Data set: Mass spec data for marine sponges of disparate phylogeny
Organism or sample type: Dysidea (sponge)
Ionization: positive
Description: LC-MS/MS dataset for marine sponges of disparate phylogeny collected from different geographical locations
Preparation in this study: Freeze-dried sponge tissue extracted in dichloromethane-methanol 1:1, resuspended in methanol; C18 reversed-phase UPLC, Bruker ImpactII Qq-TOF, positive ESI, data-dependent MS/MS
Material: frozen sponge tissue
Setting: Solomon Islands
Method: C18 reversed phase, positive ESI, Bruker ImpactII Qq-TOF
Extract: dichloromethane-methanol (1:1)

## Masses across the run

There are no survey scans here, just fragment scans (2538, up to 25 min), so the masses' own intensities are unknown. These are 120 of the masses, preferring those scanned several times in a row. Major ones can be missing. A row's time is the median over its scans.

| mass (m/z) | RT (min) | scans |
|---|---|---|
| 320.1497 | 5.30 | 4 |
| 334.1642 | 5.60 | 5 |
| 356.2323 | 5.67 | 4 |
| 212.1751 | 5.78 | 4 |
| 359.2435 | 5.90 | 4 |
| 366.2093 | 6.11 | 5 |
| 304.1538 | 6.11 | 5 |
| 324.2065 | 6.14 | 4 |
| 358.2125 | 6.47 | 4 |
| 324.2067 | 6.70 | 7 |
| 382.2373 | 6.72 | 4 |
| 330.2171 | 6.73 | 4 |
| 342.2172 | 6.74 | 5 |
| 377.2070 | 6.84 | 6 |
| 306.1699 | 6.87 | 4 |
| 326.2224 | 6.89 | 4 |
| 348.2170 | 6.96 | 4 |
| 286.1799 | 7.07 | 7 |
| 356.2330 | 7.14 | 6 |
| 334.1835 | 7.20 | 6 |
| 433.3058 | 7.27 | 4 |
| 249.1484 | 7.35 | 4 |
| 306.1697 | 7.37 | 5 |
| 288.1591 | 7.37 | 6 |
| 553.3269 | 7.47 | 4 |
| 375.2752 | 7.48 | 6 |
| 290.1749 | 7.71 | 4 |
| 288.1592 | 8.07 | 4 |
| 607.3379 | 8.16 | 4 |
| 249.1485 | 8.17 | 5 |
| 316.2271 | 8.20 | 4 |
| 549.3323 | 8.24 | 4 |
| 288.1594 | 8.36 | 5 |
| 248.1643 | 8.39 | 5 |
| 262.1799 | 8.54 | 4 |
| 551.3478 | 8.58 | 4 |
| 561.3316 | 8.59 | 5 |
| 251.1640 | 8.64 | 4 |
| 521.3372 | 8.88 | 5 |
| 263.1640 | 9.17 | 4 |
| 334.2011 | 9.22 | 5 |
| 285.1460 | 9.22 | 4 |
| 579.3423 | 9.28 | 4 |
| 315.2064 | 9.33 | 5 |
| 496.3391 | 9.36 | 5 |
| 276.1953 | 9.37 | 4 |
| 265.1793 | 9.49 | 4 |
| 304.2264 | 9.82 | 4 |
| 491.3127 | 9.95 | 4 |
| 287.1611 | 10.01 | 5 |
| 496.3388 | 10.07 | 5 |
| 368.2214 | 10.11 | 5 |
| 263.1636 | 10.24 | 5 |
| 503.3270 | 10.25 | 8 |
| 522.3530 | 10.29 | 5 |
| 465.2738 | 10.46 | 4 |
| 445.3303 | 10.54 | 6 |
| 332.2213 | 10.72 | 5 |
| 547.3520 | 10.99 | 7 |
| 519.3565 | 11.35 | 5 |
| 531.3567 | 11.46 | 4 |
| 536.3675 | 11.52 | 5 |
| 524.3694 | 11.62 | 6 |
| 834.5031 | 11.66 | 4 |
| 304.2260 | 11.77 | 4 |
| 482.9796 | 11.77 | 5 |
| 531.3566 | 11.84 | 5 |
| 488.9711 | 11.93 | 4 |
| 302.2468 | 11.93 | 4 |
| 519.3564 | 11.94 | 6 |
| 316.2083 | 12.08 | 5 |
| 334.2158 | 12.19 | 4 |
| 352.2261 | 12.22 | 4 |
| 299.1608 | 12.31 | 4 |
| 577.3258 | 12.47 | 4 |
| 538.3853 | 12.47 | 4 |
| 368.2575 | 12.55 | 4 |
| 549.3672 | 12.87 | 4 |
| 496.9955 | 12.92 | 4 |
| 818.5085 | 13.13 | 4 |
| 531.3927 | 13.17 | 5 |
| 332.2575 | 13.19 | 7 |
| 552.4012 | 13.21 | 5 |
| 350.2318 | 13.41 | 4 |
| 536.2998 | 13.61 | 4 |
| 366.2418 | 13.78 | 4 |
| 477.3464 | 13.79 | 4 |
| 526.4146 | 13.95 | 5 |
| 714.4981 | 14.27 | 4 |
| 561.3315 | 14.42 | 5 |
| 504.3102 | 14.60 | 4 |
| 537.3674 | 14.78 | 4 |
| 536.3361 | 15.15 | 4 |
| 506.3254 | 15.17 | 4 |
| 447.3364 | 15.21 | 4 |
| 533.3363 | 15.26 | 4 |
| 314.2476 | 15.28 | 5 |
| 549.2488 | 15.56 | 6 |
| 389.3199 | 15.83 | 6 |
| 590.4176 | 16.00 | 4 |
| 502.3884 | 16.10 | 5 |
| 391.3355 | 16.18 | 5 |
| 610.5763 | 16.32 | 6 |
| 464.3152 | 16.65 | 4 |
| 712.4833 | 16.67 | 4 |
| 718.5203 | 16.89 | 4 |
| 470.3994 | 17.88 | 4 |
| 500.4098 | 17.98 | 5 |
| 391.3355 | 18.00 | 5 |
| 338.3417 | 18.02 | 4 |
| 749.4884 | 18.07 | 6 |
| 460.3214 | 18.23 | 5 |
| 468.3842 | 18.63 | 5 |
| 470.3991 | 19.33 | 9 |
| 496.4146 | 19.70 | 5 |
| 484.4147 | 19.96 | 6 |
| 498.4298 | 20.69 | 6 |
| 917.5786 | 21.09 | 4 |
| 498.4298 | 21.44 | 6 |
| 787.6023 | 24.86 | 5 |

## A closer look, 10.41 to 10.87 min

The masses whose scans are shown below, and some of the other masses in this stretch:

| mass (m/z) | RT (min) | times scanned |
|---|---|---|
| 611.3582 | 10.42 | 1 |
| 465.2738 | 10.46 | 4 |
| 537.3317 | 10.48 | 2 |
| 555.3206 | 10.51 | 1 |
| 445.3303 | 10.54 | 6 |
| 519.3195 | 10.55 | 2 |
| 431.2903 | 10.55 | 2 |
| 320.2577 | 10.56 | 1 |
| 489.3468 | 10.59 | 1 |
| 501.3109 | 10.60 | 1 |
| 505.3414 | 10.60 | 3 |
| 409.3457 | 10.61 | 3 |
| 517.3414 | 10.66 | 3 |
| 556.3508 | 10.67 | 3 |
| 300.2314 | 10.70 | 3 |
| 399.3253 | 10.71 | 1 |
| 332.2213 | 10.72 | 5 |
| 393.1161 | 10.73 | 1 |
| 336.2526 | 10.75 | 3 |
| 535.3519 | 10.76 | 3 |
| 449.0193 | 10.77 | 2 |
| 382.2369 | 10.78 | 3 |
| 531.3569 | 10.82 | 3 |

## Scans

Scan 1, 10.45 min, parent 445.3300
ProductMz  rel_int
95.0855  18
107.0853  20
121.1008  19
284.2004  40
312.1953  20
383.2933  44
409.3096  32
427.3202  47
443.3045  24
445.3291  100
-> Composition C28H45O4+; not identified further. Class: Steroids and steroid derivatives.
Peaks: 445.3291 = precursor; 427.3202 = C28H43O3+ loss of H2O; 409.3096 = C28H41O2+ loss of 2 H2O; 383.2933 = C26H39O2+ loss of C2H6O2; 107.0853 = C8H11+; 95.0855 = C7H11+

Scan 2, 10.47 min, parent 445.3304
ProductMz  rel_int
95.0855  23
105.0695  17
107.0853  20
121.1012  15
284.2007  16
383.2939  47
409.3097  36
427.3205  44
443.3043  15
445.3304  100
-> Composition C28H45O4+; not identified further. Class: Steroids and steroid derivatives.
Peaks: 445.3304 = precursor; 427.3205 = C28H43O3+ loss of H2O; 409.3097 = C28H41O2+ loss of 2 H2O; 383.2939 = C26H39O2+ loss of C2H6O2; 107.0853 = C8H11+; 105.0695 = C8H9+; 95.0855 = C7H11+

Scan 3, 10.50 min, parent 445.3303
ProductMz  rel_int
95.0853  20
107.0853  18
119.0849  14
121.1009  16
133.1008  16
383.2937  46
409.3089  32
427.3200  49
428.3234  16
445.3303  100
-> Composition C28H45O4+; not identified further. Class: Steroids and steroid derivatives.
Peaks: 445.3303 = precursor; 427.3200 = C28H43O3+ loss of H2O; 409.3089 = C28H41O2+ loss of 2 H2O; 383.2937 = C26H39O2+ loss of C2H6O2; 133.1008 = C10H13+; 119.0849 = C9H11+; 107.0853 = C8H11+; 95.0853 = C7H11+

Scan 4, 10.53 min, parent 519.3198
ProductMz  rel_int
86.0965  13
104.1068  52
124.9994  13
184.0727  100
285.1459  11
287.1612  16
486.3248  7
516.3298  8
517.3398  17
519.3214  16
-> Small ions: 104.1068 C5H14NO+, 86.0965 C5H12N+. No formula scored well. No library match.

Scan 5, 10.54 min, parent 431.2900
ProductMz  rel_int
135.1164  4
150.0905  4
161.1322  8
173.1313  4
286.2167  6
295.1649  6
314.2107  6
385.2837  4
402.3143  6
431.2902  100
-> Likely formula C25H38N2O4 ([M+H]+, ion C25H39N2O4+).
Peaks: 431.2902 = precursor; 385.2837 = C24H37N2O2+ loss of CH2O2; 314.2107 = C20H28NO2+; 295.1649 = C15H23N2O4+; 286.2167 = C19H28NO+; 173.1313 = C13H17+; 161.1322 = C12H17+; 150.0905 = C9H12NO+

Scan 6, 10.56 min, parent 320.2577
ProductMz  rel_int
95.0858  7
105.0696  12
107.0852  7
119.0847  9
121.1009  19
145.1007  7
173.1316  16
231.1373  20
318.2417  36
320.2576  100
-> Composition C20H34NO2+; not identified further. Class: Prenol lipids.
Peaks: 320.2576 = precursor; 173.1316 = C13H17+; 145.1007 = C11H13+; 119.0847 = C9H11+; 107.0852 = C8H11+; 105.0696 = C8H9+; 95.0858 = C7H11+

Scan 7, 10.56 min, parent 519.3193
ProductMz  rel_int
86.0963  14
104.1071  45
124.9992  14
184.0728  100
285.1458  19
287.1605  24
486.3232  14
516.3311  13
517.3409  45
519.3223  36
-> Small ions: 104.1071 C5H14NO+, 86.0963 C5H12N+. No formula scored well. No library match.

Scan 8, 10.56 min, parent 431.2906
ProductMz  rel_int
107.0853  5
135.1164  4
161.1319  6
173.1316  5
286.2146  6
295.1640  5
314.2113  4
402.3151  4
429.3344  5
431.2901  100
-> Likely formula C25H38N2O4 ([M+H]+, ion C25H39N2O4+).
Peaks: 431.2901 = precursor; 314.2113 = C20H28NO2+; 295.1640 = C15H23N2O4+; 286.2146 = C19H28NO+; 173.1316 = C13H17+; 161.1319 = C12H17+; 107.0853 = C8H11+

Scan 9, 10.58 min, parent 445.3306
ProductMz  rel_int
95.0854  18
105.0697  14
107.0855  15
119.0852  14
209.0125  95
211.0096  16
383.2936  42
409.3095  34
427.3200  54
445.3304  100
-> Composition C28H45O4+; not identified further. Class: Steroids and steroid derivatives.
Peaks: 445.3304 = precursor; 427.3200 = C28H43O3+ loss of H2O; 409.3095 = C28H41O2+ loss of 2 H2O; 383.2936 = C26H39O2+ loss of C2H6O2; 119.0852 = C9H11+; 107.0855 = C8H11+; 105.0697 = C8H9+; 95.0854 = C7H11+

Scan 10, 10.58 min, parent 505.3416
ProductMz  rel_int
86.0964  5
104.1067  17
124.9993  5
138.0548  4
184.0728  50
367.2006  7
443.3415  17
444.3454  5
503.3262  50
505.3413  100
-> Small ions: 138.0548 C7H8NO2+, 104.1067 C5H14NO+, 86.0964 C5H12N+. No formula scored well. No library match.

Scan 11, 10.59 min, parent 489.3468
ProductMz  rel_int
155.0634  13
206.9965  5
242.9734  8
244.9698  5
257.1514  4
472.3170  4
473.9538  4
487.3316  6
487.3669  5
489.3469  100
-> Ranked ion formulas (unconfirmed): C24H49N4O4S+ 0.10. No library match.

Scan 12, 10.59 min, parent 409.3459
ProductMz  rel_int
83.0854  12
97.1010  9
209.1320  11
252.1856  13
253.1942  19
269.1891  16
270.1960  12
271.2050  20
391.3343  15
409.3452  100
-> Composition C29H45O+; not identified further. Class: Steroids and steroid derivatives.
Peaks: 409.3452 = precursor; 391.3343 = C29H43+ loss of H2O; 271.2050 = C19H27O+; 270.1960 = C19H26O+•; 269.1891 = C19H25O+; 253.1942 = C19H25+; 252.1856 = C19H24+•; 209.1320 = C16H17+; 97.1010 = C7H13+; 83.0854 = C6H11+

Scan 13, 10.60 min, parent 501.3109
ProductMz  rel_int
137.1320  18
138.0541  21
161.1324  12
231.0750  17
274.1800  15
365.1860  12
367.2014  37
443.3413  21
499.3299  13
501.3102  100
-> Small ions: 161.1324 C12H17+, 137.1320 C10H17+. No formula scored well. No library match.

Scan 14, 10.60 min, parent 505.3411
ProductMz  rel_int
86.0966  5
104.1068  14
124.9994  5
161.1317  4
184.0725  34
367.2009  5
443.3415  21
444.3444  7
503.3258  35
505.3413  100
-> Small ions: 161.1317 C12H17+, 104.1068 C5H14NO+, 86.0966 C5H12N+. No formula scored well. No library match.

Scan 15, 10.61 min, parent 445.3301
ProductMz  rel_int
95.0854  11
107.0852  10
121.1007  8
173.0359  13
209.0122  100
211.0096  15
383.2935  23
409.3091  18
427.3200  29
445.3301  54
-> Composition C28H45O4+; not identified further.

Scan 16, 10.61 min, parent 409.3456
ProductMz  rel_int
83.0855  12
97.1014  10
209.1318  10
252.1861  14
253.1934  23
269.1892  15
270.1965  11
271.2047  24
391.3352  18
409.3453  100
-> Composition C29H45O+; not identified further. Class: Steroids and steroid derivatives.
Peaks: 409.3453 = precursor; 391.3352 = C29H43+ loss of H2O; 271.2047 = C19H27O+; 270.1965 = C19H26O+•; 269.1892 = C19H25O+; 253.1934 = C19H25+; 252.1861 = C19H24+•; 209.1318 = C16H17+; 97.1014 = C7H13+; 83.0855 = C6H11+

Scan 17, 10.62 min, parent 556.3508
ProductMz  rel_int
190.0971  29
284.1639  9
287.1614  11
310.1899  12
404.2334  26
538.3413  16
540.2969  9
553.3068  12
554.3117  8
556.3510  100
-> Neutral losses: H2O to 538.3413. No formula scored well. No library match.

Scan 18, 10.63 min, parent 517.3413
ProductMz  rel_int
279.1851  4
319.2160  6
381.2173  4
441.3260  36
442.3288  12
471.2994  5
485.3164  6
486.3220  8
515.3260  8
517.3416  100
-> Neutral losses: CH4O to 485.3164, C2H6O to 471.2994. Ranked ion formulas (unconfirmed): C33H45N2O3+ 0.45. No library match.

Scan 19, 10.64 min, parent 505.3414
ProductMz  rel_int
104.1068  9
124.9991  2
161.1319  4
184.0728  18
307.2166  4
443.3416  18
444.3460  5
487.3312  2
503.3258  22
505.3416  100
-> Neutral losses: H2O to 487.3312. Small ions: 161.1319 C12H17+, 104.1068 C5H14NO+. No formula scored well. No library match.

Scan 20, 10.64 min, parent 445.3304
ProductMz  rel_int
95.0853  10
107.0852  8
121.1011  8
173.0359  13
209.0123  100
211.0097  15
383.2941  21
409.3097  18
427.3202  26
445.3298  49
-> Composition C28H45O4+; not identified further. Much of the strong signal is not assigned to this ion.

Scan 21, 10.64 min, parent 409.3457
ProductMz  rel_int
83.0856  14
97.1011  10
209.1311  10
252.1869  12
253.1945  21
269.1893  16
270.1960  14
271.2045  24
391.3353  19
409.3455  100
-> Composition C29H45O+; not identified further. Class: Steroids and steroid derivatives.
Peaks: 409.3455 = precursor; 391.3353 = C29H43+ loss of H2O; 271.2045 = C19H27O+; 269.1893 = C19H25O+; 253.1945 = C19H25+; 252.1869 = C19H24+•; 209.1311 = C16H17+; 97.1011 = C7H13+; 83.0856 = C6H11+

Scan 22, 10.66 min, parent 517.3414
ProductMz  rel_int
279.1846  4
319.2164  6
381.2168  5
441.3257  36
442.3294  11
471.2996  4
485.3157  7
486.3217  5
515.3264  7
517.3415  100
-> Neutral losses: CH4O to 485.3157, C2H6O to 471.2996. Ranked ion formulas (unconfirmed): C33H45N2O3+ 0.50. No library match.

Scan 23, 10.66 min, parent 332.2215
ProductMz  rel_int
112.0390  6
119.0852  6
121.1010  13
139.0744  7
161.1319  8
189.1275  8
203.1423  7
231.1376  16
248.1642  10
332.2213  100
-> Composition C20H30NO3+; not identified further.
Peaks: 332.2213 = precursor; 248.1642 = C15H22NO2+ loss of C5H8O; 231.1376 = C15H19O2+; 203.1423 = C14H19O+; 189.1275 = C13H17O+; 161.1319 = C12H17+; 139.0744 = C8H11O2+; 119.0852 = C9H11+; 112.0390 = C5H6NO2+

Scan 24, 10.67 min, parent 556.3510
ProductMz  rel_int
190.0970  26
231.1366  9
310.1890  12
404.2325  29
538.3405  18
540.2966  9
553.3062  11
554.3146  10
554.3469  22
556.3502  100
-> Neutral losses: H2O to 538.3405. No formula scored well. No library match.

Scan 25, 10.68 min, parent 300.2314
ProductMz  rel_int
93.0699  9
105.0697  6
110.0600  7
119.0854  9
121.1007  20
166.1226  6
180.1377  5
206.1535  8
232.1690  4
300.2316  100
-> Composition C20H30NO+; not identified further.
Peaks: 300.2316 = precursor; 232.1690 = C15H22NO+ loss of C5H8; 206.1535 = C13H20NO+ loss of C7H10; 180.1377 = C11H18NO+; 166.1226 = C10H16NO+; 119.0854 = C9H11+; 110.0600 = C6H8NO+; 105.0697 = C8H9+; 93.0699 = C7H9+

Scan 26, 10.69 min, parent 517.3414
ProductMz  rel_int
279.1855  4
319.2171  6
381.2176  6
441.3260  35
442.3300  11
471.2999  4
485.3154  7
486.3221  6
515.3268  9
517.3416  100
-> Neutral losses: CH4O to 485.3154, C2H6O to 471.2999. Ranked ion formulas (unconfirmed): C33H45N2O3+ 0.49. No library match.

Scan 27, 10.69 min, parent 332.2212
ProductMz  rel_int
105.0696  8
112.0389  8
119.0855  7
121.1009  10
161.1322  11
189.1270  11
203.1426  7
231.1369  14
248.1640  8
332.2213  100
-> Composition C20H30NO3+; not identified further.
Peaks: 332.2213 = precursor; 248.1640 = C15H22NO2+ loss of C5H8O; 231.1369 = C15H19O2+; 203.1426 = C14H19O+; 189.1270 = C13H17O+; 161.1322 = C12H17+; 119.0855 = C9H11+; 112.0389 = C5H6NO2+; 105.0696 = C8H9+

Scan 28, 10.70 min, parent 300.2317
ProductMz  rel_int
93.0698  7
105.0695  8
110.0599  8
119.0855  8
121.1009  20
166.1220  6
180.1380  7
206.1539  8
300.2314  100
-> Composition C20H30NO+; not identified further.
Peaks: 300.2314 = precursor; 206.1539 = C13H20NO+ loss of C7H10; 180.1380 = C11H18NO+; 166.1220 = C10H16NO+; 119.0855 = C9H11+; 110.0599 = C6H8NO+; 105.0695 = C8H9+; 93.0698 = C7H9+

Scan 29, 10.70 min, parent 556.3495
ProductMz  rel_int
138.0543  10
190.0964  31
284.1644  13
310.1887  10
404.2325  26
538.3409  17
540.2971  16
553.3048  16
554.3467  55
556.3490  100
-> Neutral losses: H2O to 538.3409. No formula scored well. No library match.

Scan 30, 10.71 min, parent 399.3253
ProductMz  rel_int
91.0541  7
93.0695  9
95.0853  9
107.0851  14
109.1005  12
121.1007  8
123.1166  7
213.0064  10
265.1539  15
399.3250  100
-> Composition C27H43O2+; not identified further.
Peaks: 399.3250 = precursor; 123.1166 = C9H15+; 109.1005 = C8H13+; 107.0851 = C8H11+; 95.0853 = C7H11+; 93.0695 = C7H9+; 91.0541 = C7H7+

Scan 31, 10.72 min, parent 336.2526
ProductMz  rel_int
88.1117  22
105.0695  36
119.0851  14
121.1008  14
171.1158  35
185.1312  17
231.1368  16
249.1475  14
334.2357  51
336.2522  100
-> Likely formula C20H33NO3 ([M+H]+, ion C20H34NO3+).
Peaks: 336.2522 = precursor; 249.1475 = C15H21O3+ loss of C5H13N; 171.1158 = C13H15+; 119.0851 = C9H11+; 105.0695 = C8H9+; 88.1117 = C5H14N+

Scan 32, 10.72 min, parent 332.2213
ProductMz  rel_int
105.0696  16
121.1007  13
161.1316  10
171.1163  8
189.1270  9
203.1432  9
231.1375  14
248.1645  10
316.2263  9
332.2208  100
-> Composition C20H30NO3+; not identified further.
Peaks: 332.2208 = precursor; 248.1645 = C15H22NO2+ loss of C5H8O; 231.1375 = C15H19O2+; 203.1432 = C14H19O+; 189.1270 = C13H17O+; 171.1163 = C13H15+; 161.1316 = C12H17+; 105.0696 = C8H9+

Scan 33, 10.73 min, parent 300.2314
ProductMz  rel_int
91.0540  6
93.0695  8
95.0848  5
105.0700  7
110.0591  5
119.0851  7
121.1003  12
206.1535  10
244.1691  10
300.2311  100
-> Appears at about the same time as scan 31, and together they fit one molecule, C20H33NO3, as [M+H]+ there and [M+H-2H2O]+ here. That would make the ion C20H30NO+.
Peaks: 300.2311 = precursor; 244.1691 = C16H22NO+ loss of C4H8; 206.1535 = C13H20NO+ loss of C7H10; 119.0851 = C9H11+; 110.0591 = C6H8NO+; 105.0700 = C8H9+; 95.0848 = C7H11+; 93.0695 = C7H9+; 91.0540 = C7H7+

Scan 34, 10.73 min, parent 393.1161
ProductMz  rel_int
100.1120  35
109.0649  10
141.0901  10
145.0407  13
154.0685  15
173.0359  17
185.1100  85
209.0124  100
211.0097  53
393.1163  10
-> Small ions: 109.0649 C7H9O+, 100.1120 C6H14N+. No formula scored well. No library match.

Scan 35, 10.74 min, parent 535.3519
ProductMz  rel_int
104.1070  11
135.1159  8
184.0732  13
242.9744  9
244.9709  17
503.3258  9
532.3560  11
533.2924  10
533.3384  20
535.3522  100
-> Neutral losses: CH4O to 503.3258. Small ions: 104.1070 C5H14NO+. No formula scored well. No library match.

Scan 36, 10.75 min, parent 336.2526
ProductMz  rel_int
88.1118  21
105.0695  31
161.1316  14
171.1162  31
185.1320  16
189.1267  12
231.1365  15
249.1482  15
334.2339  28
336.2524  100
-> Likely formula C20H33NO3 ([M+H]+, ion C20H34NO3+).
Peaks: 336.2524 = precursor; 249.1482 = C15H21O3+ loss of C5H13N; 189.1267 = C13H17O+; 171.1162 = C13H15+; 161.1316 = C12H17+; 105.0695 = C8H9+; 88.1118 = C5H14N+

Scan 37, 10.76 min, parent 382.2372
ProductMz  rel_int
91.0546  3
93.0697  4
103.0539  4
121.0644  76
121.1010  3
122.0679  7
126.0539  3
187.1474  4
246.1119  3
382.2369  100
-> Composition C24H32NO3+; not identified further.
Peaks: 382.2369 = precursor; 246.1119 = C14H16NO3+; 187.1474 = C14H19+; 126.0539 = C6H8NO2+; 121.0644 = C8H9O+; 103.0539 = C8H7+; 93.0697 = C7H9+; 91.0546 = C7H7+

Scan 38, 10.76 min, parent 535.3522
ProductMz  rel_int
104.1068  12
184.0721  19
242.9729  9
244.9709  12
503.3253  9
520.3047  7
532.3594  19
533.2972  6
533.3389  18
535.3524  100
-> Neutral losses: CH4O to 503.3253. Small ions: 104.1068 C5H14NO+. No formula scored well. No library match.

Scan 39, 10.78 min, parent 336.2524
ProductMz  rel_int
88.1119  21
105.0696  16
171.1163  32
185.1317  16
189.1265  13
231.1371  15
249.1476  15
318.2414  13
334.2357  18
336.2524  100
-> Composition C20H34NO3+; not identified further.
Peaks: 336.2524 = precursor; 318.2414 = C20H32NO2+ loss of H2O; 249.1476 = C15H21O3+ loss of C5H13N; 189.1265 = C13H17O+; 171.1163 = C13H15+; 105.0696 = C8H9+; 88.1119 = C5H14N+

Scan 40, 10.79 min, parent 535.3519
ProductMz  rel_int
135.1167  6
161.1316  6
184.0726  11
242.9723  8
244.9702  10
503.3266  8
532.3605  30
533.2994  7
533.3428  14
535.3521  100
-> Neutral losses: CH4O to 503.3266. Small ions: 161.1316 C12H17+. No formula scored well. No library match.

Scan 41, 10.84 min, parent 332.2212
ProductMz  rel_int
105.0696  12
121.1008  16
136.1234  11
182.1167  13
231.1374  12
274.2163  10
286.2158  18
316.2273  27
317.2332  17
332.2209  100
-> Composition C20H30NO3+; not identified further.
Peaks: 332.2209 = precursor; 286.2158 = C19H28NO+ loss of CH2O2; 274.2163 = C18H28NO+ loss of C2H2O2; 231.1374 = C15H19O2+; 182.1167 = C10H16NO2+; 105.0696 = C8H9+

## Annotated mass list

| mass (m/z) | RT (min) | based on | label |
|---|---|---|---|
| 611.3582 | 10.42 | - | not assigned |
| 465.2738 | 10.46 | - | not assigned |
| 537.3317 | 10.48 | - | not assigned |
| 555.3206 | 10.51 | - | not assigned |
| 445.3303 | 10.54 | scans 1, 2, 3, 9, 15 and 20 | C28H45O4+ |
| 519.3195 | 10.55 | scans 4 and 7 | not assigned |
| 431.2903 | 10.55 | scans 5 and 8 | probably C25H38N2O4 [M+H]+ |
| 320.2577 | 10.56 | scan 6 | C20H34NO2+ |
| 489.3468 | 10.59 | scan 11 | not assigned |
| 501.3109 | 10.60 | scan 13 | not assigned |
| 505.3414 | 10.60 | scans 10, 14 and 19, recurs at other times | not assigned (perhaps background, or a peak's tail) |
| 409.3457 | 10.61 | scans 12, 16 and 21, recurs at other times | C29H45O+ (perhaps background, or a peak's tail) |
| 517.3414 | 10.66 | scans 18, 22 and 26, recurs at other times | not assigned (perhaps background, or a peak's tail) |
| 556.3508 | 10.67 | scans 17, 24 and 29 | not assigned |
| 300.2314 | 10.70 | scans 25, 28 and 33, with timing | probably [M+H-2H2O]+ of the molecule that gives 336.2526 (C20H33NO3) |
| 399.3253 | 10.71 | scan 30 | C27H43O2+ |
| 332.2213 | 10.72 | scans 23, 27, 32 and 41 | C20H30NO3+ |
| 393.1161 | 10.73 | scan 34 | not assigned |
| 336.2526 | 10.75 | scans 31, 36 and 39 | probably C20H33NO3 [M+H]+ |
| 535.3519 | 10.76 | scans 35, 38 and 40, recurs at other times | not assigned (perhaps background, or a peak's tail) |
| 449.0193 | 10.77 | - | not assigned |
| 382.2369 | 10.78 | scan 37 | C24H32NO3+ |
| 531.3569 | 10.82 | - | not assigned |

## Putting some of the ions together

- At 10.75 min, 2 masses probably come from one molecule, C20H33NO3: 336.2526 [M+H]+ and 300.2314 [M+H-2H2O]+.